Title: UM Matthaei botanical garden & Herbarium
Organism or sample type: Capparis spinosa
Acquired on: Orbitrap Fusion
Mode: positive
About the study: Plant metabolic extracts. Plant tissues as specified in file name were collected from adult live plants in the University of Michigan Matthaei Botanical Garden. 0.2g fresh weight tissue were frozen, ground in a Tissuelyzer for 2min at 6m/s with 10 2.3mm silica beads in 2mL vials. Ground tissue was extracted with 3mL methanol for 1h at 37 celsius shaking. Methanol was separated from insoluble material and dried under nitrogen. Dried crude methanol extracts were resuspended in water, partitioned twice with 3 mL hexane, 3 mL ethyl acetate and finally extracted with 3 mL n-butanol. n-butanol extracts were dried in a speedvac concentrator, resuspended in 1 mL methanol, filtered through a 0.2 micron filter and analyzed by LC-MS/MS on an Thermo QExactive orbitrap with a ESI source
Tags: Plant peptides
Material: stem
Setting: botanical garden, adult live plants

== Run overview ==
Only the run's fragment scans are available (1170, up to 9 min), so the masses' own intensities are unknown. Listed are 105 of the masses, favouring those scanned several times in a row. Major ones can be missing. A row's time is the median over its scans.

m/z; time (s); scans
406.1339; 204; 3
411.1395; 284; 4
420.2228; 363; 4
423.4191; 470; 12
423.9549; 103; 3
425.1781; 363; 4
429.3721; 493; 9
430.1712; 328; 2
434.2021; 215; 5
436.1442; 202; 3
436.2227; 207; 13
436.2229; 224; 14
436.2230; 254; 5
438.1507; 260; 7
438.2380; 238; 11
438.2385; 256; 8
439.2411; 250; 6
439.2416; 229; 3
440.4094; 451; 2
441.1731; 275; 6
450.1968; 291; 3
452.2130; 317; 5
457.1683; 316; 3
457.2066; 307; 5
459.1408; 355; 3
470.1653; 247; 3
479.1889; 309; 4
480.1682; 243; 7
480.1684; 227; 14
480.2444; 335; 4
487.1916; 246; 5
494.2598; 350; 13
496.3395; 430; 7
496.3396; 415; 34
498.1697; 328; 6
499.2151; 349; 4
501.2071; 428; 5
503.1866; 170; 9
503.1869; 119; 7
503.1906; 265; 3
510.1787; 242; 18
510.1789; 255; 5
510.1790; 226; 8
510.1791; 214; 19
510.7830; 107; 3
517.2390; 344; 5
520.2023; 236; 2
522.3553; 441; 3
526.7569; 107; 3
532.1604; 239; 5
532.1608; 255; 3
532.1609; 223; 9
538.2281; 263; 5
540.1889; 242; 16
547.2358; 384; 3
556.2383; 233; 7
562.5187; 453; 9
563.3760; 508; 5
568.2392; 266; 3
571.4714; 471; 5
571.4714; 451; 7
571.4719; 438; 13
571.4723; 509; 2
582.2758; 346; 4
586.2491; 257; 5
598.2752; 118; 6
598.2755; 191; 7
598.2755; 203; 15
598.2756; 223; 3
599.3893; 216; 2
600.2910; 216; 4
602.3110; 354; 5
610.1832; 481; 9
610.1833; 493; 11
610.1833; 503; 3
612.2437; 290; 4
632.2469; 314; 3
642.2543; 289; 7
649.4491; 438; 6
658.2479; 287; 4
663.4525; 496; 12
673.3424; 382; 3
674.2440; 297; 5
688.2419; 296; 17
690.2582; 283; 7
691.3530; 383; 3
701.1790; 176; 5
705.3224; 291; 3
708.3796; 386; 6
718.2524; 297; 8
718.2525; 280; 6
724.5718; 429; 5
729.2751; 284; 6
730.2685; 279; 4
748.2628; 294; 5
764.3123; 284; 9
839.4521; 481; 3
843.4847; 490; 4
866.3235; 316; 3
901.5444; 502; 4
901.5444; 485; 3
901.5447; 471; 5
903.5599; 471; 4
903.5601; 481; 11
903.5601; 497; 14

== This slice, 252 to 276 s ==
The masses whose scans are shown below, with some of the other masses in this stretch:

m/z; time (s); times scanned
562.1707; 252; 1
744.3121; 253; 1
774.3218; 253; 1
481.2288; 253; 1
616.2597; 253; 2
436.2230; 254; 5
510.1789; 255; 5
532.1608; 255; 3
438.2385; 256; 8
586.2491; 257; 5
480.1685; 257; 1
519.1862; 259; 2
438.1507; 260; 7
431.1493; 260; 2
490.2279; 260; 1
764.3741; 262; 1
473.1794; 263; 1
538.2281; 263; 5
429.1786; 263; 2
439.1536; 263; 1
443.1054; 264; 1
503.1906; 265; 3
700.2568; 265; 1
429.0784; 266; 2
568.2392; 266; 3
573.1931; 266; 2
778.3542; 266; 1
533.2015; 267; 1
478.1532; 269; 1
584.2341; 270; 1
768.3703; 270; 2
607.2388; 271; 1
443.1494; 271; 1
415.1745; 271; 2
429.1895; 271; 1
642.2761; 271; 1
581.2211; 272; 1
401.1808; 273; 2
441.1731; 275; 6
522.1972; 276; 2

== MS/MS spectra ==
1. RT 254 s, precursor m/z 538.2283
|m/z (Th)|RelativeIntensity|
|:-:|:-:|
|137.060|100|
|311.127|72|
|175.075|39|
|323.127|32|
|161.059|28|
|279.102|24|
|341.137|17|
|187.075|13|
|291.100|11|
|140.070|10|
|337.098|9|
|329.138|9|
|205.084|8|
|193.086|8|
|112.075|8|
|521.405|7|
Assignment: Composition C26H36NO11+; not identified further. Likely class: 2-arylbenzofuran flavonoids.
Assigned peaks:
  m/z 137.060 C8H9O2+
  m/z 161.059 C10H9O2+
  m/z 175.075 C11H11O2+
  m/z 187.075 C12H11O2+
  m/z 193.086 C11H13O3+
  m/z 279.102 C18H15O3+
  m/z 291.100 C19H15O3+
  m/z 311.127 C19H19O4+
  m/z 329.138 C19H21O5+
  m/z 341.137 C20H21O5+

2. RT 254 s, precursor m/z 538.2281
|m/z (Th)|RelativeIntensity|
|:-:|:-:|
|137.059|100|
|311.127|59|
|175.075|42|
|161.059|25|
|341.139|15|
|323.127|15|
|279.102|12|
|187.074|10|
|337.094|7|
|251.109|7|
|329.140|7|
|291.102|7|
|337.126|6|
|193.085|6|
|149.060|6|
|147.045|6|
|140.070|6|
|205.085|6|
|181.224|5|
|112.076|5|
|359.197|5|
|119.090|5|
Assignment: Composition C26H36NO11+; not identified further. Likely class: 2-arylbenzofuran flavonoids.
Assigned peaks:
  m/z 137.059 C8H9O2+
  m/z 147.045 C9H7O2+
  m/z 149.060 C9H9O2+
  m/z 161.059 C10H9O2+
  m/z 175.075 C11H11O2+
  m/z 187.074 C12H11O2+
  m/z 193.085 C11H13O3+
  m/z 205.085 C12H13O3+
  m/z 279.102 C18H15O3+
  m/z 291.102 C19H15O3+
  m/z 311.127 C19H19O4+
  m/z 337.126 C17H21O7+
  m/z 341.139 C20H21O5+

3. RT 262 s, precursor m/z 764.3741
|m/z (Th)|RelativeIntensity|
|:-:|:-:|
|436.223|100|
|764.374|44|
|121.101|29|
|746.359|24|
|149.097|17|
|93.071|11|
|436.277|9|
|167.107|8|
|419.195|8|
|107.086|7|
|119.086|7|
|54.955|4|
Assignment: Fragments with one fitting formula: 167.107 C10H15O2+, 121.101 C9H13+, 119.086 C9H11+, 107.086 C8H11+.

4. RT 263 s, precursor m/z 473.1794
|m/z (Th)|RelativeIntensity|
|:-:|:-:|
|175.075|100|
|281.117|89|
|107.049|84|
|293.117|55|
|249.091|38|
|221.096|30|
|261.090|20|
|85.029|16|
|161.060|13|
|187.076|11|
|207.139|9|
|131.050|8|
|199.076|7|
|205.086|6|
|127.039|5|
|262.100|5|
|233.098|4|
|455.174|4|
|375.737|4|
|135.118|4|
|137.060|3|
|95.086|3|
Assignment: Best ion formula, uncertain: C25H29O9+.
Assigned peaks:
  m/z 85.029 C4H5O2+
  m/z 107.049 C7H7O+
  m/z 127.039 C6H7O3+
  m/z 131.050 C9H7O+
  m/z 161.060 C10H9O2+
  m/z 175.075 C11H11O2+
  m/z 187.076 C12H11O2+
  m/z 199.076 C13H11O2+
  m/z 205.086 C12H13O3+
  m/z 207.139 C13H19O2+
  m/z 221.096 C16H13O+
  m/z 249.091 C17H13O2+
  m/z 261.090 C18H13O2+
  m/z 281.117 C18H17O3+
  m/z 293.117 C19H17O3+

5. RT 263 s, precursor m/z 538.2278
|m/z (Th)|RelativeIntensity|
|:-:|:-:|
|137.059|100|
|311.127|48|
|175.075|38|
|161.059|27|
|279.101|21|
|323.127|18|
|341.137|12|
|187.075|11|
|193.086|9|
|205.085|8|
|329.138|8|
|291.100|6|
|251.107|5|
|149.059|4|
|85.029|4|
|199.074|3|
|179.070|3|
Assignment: Tentative: Dehydrodiconiferyl alcohol 4-O-beta-D-glucopyranoside (C26H32O11, [M+NH4]+), COc1cc(C2Oc3c(OC)cc(C=CCO)cc3C2CO)ccc1OC1OC(CO)C(O)C(O)C1O, or a close isomer. (2-arylbenzofuran flavonoids).
Assigned peaks:
  m/z 85.029 C4H5O2+
  m/z 137.059 C8H9O2+
  m/z 149.059 C9H9O2+
  m/z 161.059 C10H9O2+
  m/z 175.075 C11H11O2+
  m/z 187.075 C12H11O2+
  m/z 193.086 C11H13O3+
  m/z 199.074 C13H11O2+
  m/z 205.085 C12H13O3+
  m/z 251.107 C17H15O2+
  m/z 279.101 C18H15O3+
  m/z 291.100 C19H15O3+
  m/z 311.127 C19H19O4+
  m/z 329.138 C19H21O5+
  m/z 341.137 C20H21O5+

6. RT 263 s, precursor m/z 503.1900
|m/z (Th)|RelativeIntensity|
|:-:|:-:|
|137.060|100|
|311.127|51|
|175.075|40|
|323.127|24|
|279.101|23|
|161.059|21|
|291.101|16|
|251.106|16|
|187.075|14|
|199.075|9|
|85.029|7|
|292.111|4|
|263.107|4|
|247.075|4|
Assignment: Comes out with scan 5, and together they fit one molecule, C26H32O11, as [M+NH4]+ there and [M+H-H2O]+ here. The ion is then C26H31O10+.
Assigned peaks:
  m/z 85.029 C4H5O2+
  m/z 137.060 C8H9O2+
  m/z 161.059 C10H9O2+
  m/z 175.075 C11H11O2+
  m/z 187.075 C12H11O2+
  m/z 199.075 C13H11O2+
  m/z 251.106 C17H15O2+
  m/z 263.107 C18H15O2+
  m/z 279.101 C18H15O3+
  m/z 291.101 C19H15O3+
  m/z 311.127 C19H19O4+
  m/z 323.127 C20H19O4+

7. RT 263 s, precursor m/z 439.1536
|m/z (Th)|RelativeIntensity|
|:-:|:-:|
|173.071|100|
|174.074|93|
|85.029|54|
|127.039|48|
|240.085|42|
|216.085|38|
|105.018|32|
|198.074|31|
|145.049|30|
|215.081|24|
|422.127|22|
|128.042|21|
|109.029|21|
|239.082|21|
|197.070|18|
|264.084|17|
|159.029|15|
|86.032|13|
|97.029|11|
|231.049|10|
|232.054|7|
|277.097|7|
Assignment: C19H24N3O9+; most likely C19H20N2O9 as [M+NH4]+. No structure assigned. What was isolated is the M+1 isotope of that ion.

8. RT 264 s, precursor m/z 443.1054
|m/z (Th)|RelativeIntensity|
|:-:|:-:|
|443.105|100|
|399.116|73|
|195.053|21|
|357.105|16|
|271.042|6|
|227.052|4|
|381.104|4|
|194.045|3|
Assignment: C19H20N2NaO9+; most likely C19H20N2O9 as [M+Na]+. No structure assigned. This ion alone may not settle the call.
Assigned peaks:
  m/z 195.053 C10H8N2NaO+
  m/z 271.042 C9H12NaO8+
  m/z 357.105 C16H18N2NaO6+ loss of C3H2O3
  m/z 381.104 C18H18N2NaO6+ loss of CH2O3
  m/z 399.116 C18H20N2NaO7+ loss of CO2
  m/z 443.105 C19H20N2NaO9+ (precursor)

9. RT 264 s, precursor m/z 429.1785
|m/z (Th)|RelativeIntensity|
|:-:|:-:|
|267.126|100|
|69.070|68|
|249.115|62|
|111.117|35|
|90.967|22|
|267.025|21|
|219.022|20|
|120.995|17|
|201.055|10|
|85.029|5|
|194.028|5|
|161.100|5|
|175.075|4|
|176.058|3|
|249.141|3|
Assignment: Precursor loses C6H10O5 to 267.126, C6H12O6 to 249.115. Fragments with one fitting formula: 111.117 C8H15+, 69.070 C5H9+.

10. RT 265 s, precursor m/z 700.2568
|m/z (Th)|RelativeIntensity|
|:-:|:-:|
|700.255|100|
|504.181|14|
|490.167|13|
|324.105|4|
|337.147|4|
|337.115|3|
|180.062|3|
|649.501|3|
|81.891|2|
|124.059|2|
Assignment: Best ion formula, uncertain: C33H43NNaO14+. This ion alone may not settle the call.
Assigned peaks:
  m/z 180.062 C7H11NNaO3+
  m/z 324.105 C13H19NNaO7+
  m/z 337.115 C16H19NO7+•
  m/z 337.147 C12H26NaO9+
  m/z 490.167 C22H29NNaO10+
  m/z 700.255 C33H43NNaO14+ (precursor)

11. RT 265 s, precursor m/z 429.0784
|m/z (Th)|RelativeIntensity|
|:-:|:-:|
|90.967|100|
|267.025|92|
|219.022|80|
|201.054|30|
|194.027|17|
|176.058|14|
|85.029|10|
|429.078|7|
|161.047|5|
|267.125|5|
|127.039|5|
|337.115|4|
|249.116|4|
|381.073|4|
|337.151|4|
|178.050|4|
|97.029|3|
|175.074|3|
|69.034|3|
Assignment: C17H21N2O7S2+; most likely C17H20N2O7S2 as [M+H]+. No structure assigned.
Assigned peaks:
  m/z 85.029 C4H5O2+
  m/z 90.967 C2H3S2+
  m/z 127.039 C6H7O3+
  m/z 176.058 C9H8N2O2+•
  m/z 194.027 C9H8NO2S+
  m/z 219.022 C10H7N2O2S+
  m/z 267.025 C11H11N2O2S2+
  m/z 429.078 C17H21N2O7S2+ (precursor)

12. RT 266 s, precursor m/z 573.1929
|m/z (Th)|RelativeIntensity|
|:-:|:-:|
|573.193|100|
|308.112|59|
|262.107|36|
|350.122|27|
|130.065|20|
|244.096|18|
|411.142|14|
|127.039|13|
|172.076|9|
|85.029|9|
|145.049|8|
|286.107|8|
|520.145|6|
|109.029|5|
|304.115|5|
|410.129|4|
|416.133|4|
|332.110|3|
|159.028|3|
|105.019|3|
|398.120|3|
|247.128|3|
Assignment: Composition C27H34NaO12+; not identified further. This scan alone may not settle the call.

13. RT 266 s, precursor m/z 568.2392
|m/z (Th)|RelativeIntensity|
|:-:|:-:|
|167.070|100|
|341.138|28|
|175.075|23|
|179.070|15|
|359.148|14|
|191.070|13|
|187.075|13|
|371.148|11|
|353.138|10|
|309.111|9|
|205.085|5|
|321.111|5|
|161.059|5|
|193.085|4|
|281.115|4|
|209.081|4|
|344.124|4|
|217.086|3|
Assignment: [M+NH4]+ of C27H34O12; a weak lead is Scorzonoside, COc1cc(C2Oc3c(OC)cc(C=CCO)cc3C2CO)cc(OC)c1OC1OC(CO)C(O)C(O)C1O or something close to it. Likely class: 2-arylbenzofuran flavonoids.
Assigned peaks:
  m/z 161.059 C10H9O2+
  m/z 167.070 C9H11O3+
  m/z 175.075 C11H11O2+
  m/z 179.070 C10H11O3+
  m/z 187.075 C12H11O2+
  m/z 191.070 C11H11O3+
  m/z 205.085 C12H13O3+
  m/z 309.111 C19H17O4+
  m/z 341.138 C20H21O5+
  m/z 359.148 C20H23O6+
  m/z 371.148 C21H23O6+
Possible structures for C27H34O12 [M+NH4]+ (probability):
  0.13 Scorzonoside, COc1cc(C2Oc3c(OC)cc(C=CCO)cc3C2CO)cc(OC)c1OC1OC(CO)C(O)C(O)C1O
  0.04 COc1cc(C2Oc3c(OC)cc(C=CCO)cc3C2COC2OC(CO)C(O)C(O)C2O)cc(OC)c1O
  0.83 not listed

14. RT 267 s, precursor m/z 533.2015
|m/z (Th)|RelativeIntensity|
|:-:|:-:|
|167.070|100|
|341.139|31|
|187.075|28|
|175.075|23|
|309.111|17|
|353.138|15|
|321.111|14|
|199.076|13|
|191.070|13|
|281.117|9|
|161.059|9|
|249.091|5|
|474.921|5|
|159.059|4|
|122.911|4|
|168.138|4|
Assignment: Comes out with scan 13, and together they fit one molecule, C27H34O12, as [M+NH4]+ there and [M+H-H2O]+ here. From this scan alone: [M+H-H2O]+ of C27H34O12; a weak lead is COc1cc(C2Oc3c(OC)cc(C=CCO)cc3C2COC2OC(CO)C(O)C(O)C2O)cc(OC)c1O or something close to it. Likely class: 2-arylbenzofuran flavonoids.
Assigned peaks:
  m/z 161.059 C10H9O2+
  m/z 167.070 C9H11O3+
  m/z 175.075 C11H11O2+
  m/z 187.075 C12H11O2+
  m/z 191.070 C11H11O3+
  m/z 199.076 C13H11O2+
  m/z 249.091 C17H13O2+
  m/z 281.117 C18H17O3+
  m/z 309.111 C19H17O4+
  m/z 321.111 C20H17O4+
  m/z 341.139 C20H21O5+
  m/z 353.138 C21H21O5+

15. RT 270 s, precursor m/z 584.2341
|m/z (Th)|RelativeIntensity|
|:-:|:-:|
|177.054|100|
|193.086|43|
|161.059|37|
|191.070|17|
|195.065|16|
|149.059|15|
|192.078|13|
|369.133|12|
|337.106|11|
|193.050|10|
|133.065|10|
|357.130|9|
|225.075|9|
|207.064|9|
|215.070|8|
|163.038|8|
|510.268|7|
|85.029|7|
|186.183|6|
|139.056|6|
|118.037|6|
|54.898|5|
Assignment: C27H38NO13+; most likely C27H34O13 as [M+NH4]+. No structure assigned.
Assigned peaks:
  m/z 85.029 C4H5O2+
  m/z 133.065 C9H9O+
  m/z 149.059 C9H9O2+
  m/z 161.059 C10H9O2+
  m/z 163.038 C9H7O3+
  m/z 177.054 C10H9O3+
  m/z 191.070 C11H11O3+
  m/z 192.078 C11H12O3+•
  m/z 193.050 C10H9O4+
  m/z 193.086 C11H13O3+
  m/z 195.065 C10H11O4+
  m/z 207.064 C11H11O4+
  m/z 215.070 C13H11O3+
  m/z 225.075 C11H13O5+
Possible structures for C27H34O13 [M+NH4]+ (probability):
  0.15 COc1cc(C=CCO)cc2c1OC(CO)C(c1cc(OC)c(OC3OC(CO)C(O)C(O)C3O)c(OC)c1)O2 (in silico)
  0.85 not listed

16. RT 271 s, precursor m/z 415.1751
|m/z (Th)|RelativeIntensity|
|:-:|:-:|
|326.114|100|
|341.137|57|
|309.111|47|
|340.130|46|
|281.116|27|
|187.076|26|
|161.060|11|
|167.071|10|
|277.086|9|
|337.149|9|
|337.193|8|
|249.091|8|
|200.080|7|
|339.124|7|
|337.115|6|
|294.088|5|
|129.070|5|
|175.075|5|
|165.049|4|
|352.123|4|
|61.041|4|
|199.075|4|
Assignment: C23H27O7+; most likely C23H26O7 as [M+H]+. No structure assigned.
Assigned peaks:
  m/z 129.070 C10H9+
  m/z 161.060 C10H9O2+
  m/z 175.075 C11H11O2+
  m/z 187.076 C12H11O2+
  m/z 249.091 C17H13O2+
  m/z 281.116 C18H17O3+
  m/z 309.111 C19H17O4+
  m/z 326.114 C19H18O5+•
  m/z 339.124 C20H19O5+ loss of C3H8O2
  m/z 340.130 C20H20O5+•
  m/z 341.137 C20H21O5+ loss of C3H6O2

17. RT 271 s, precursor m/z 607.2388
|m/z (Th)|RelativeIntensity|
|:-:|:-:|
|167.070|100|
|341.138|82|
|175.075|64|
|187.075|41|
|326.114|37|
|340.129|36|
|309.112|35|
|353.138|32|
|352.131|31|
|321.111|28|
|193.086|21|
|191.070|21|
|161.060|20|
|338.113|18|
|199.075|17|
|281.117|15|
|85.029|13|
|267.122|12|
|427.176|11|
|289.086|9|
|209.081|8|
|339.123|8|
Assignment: [M+H]+ of C30H38O13; a weak lead is Woorenoside II, COc1cc(C2Oc3c(OC)cc(C=CCOC4OC(CO)C(O)C(O)C4O)cc3C2COC(C)=O)cc(OC)c1OC or something close to it. Likely class: 2-arylbenzofuran flavonoids.
Assigned peaks:
  m/z 85.029 C4H5O2+
  m/z 161.060 C10H9O2+
  m/z 167.070 C9H11O3+
  m/z 175.075 C11H11O2+
  m/z 187.075 C12H11O2+
  m/z 191.070 C11H11O3+
  m/z 193.086 C11H13O3+
  m/z 199.075 C13H11O2+
  m/z 209.081 C11H13O4+
  m/z 267.122 C14H19O5+
  m/z 281.117 C18H17O3+
  m/z 289.086 C19H13O3+
  m/z 309.112 C19H17O4+
  m/z 321.111 C20H17O4+
  m/z 326.114 C19H18O5+•
  m/z 338.113 C20H18O5+•
  m/z 339.123 C20H19O5+
  m/z 340.129 C20H20O5+•
  m/z 341.138 C20H21O5+
  m/z 352.131 C21H20O5+•
  m/z 353.138 C21H21O5+
  m/z 427.176 C24H27O7+

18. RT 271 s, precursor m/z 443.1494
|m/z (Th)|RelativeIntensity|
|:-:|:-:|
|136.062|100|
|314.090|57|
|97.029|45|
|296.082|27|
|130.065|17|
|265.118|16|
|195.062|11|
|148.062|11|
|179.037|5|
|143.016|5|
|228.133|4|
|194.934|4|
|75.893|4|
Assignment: Fragments with one fitting formula: 148.062 C6H6N5+, 136.062 C5H6N5+, 130.065 C9H8N+, 97.029 C5H5O2+. Tentative formulas, best first: C20H23N6O4S+, score 0.24.

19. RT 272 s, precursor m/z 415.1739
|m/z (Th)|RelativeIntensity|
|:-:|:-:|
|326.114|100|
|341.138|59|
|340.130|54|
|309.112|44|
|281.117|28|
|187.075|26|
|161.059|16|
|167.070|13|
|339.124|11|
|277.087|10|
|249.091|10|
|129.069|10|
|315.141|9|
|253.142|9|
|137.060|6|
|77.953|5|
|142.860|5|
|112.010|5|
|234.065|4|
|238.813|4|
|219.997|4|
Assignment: C23H27O7+; most likely C23H26O7 as [M+H]+. No structure assigned.
Assigned peaks:
  m/z 129.069 C10H9+
  m/z 137.060 C8H9O2+
  m/z 161.059 C10H9O2+
  m/z 167.070 C9H11O3+
  m/z 187.075 C12H11O2+
  m/z 249.091 C17H13O2+
  m/z 281.117 C18H17O3+
  m/z 309.112 C19H17O4+
  m/z 326.114 C19H18O5+•
  m/z 339.124 C20H19O5+ loss of C3H8O2
  m/z 340.130 C20H20O5+•
  m/z 341.138 C20H21O5+ loss of C3H6O2

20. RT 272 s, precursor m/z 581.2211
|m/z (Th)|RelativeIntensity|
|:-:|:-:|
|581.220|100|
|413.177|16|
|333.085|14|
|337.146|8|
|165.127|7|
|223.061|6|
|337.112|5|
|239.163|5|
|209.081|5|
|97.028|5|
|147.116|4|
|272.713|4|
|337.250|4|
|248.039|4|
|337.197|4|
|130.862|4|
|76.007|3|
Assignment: Best ion formula, uncertain: C26H38NaO13+.
Assigned peaks:
  m/z 97.028 C5H5O2+
  m/z 147.116 C11H15+
  m/z 165.127 C11H17O+
  m/z 209.081 C11H13O4+
  m/z 223.061 C11H11O5+
  m/z 239.163 C14H23O3+
  m/z 337.112 C13H21O10+
  m/z 337.146 C12H26NaO9+
  m/z 337.197 C17H30NaO5+
  m/z 413.177 C18H30NaO9+
  m/z 581.220 C26H38NaO13+ (precursor)

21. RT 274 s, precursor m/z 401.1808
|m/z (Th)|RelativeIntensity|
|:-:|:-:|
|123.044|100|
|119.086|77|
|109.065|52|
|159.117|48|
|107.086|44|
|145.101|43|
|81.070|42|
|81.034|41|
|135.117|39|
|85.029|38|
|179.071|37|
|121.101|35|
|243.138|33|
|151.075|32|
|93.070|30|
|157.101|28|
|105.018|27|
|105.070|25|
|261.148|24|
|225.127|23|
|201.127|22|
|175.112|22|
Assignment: C19H29O9+; most likely C19H28O9 as [M+H]+. No structure assigned.
Assigned peaks:
  m/z 81.034 C5H5O+
  m/z 81.070 C6H9+
  m/z 85.029 C4H5O2+
  m/z 93.070 C7H9+
  m/z 105.018 C3H5O4+
  m/z 105.070 C8H9+
  m/z 107.086 C8H11+
  m/z 109.065 C7H9O+
  m/z 119.086 C9H11+
  m/z 121.101 C9H13+
  m/z 123.044 C7H7O2+
  m/z 135.117 C10H15+
  m/z 145.101 C11H13+
  m/z 151.075 C9H11O2+
  m/z 157.101 C12H13+
  m/z 159.117 C12H15+
  m/z 175.112 C12H15O+
  m/z 179.071 C10H11O3+
  m/z 201.127 C14H17O+
  m/z 225.127 C16H17O+
  m/z 243.138 C16H19O2+
  m/z 261.148 C16H21O3+

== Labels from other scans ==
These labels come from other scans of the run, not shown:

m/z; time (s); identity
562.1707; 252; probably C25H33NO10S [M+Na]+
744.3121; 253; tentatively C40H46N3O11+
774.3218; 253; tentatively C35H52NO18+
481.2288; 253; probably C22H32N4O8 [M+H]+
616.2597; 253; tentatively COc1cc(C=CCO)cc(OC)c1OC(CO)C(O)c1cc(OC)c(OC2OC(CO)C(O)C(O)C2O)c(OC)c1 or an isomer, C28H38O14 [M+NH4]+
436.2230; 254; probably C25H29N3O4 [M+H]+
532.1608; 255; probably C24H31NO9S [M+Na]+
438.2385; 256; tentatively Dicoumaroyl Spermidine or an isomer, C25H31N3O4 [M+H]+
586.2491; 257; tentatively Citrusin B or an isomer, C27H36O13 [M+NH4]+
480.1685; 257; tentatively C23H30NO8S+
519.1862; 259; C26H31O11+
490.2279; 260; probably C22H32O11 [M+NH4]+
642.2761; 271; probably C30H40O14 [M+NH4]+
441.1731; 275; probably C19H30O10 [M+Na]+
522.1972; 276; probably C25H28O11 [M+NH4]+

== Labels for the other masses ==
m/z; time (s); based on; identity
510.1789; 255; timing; probably [M+H]+ of the molecule that gives 532.1608 (C24H31NO9S)
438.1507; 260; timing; probably [M+NH4]+ of the molecule that gives 443.1054 (C19H20N2O9)
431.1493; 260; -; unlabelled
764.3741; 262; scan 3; unlabelled
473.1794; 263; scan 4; tentatively C25H29O9+
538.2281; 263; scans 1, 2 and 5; tentatively Dehydrodiconiferyl alcohol 4-O-beta-D-glucopyranoside or an isomer, C26H32O11 [M+NH4]+
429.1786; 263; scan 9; unlabelled
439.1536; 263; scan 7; perhaps an isotope peak of C19H24N3O9+
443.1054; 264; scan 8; probably C19H20N2O9 [M+Na]+
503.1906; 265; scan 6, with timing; probably [M+H-H2O]+ of the molecule that gives 538.2281 (C26H32O11)
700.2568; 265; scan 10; tentatively C33H43NNaO14+
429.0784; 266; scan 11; probably C17H20N2O7S2 [M+H]+
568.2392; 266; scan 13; tentatively Scorzonoside or an isomer, C27H34O12 [M+NH4]+
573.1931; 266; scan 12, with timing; probably [M+Na]+ of the molecule that gives 568.2392 (tentatively Scorzonoside or an isomer)
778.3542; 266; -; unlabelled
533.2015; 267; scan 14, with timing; tentatively COc1cc(C2Oc3c(OC)cc(C=CCO)cc3C2COC2OC(CO)C(O)C(O)C2O)cc(OC)c1O or an isomer, C27H34O12 [M+H-H2O]+, though it may just be [M+H-H2O]+ of the molecule that gives 568.2392 (tentatively Scorzonoside or an isomer)
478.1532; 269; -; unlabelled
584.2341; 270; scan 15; probably C27H34O13 [M+NH4]+
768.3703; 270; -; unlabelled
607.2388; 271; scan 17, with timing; tentatively Woorenoside II or an isomer, C30H38O13 [M+H]+, though it may just be [M+H-H2O]+ of the molecule that gives 642.2761 (C30H40O14)
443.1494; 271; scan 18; unlabelled
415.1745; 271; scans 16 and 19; probably C23H26O7 [M+H]+
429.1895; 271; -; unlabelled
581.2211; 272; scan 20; tentatively C26H38NaO13+
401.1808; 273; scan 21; probably C19H28O9 [M+H]+

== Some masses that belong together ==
- At 255 s, 2 masses probably come from one molecule, C24H31NO9S: 532.1608 [M+Na]+ and 510.1789 [M+H]+.
- At 263 s, 2 masses probably come from one molecule, tentatively Dehydrodiconiferyl alcohol 4-O-beta-D-glucopyranoside or an isomer (C26H32O11): 538.2281 [M+NH4]+ and 503.1906 [M+H-H2O]+.
- At 264 s, 2 masses probably come from one molecule, C19H20N2O9: 443.1054 [M+Na]+ and 438.1507 [M+NH4]+.
- At 266 s, 2 masses probably come from one molecule, tentatively Scorzonoside or an isomer (C27H34O12): 568.2392 [M+NH4]+ and 573.1931 [M+Na]+.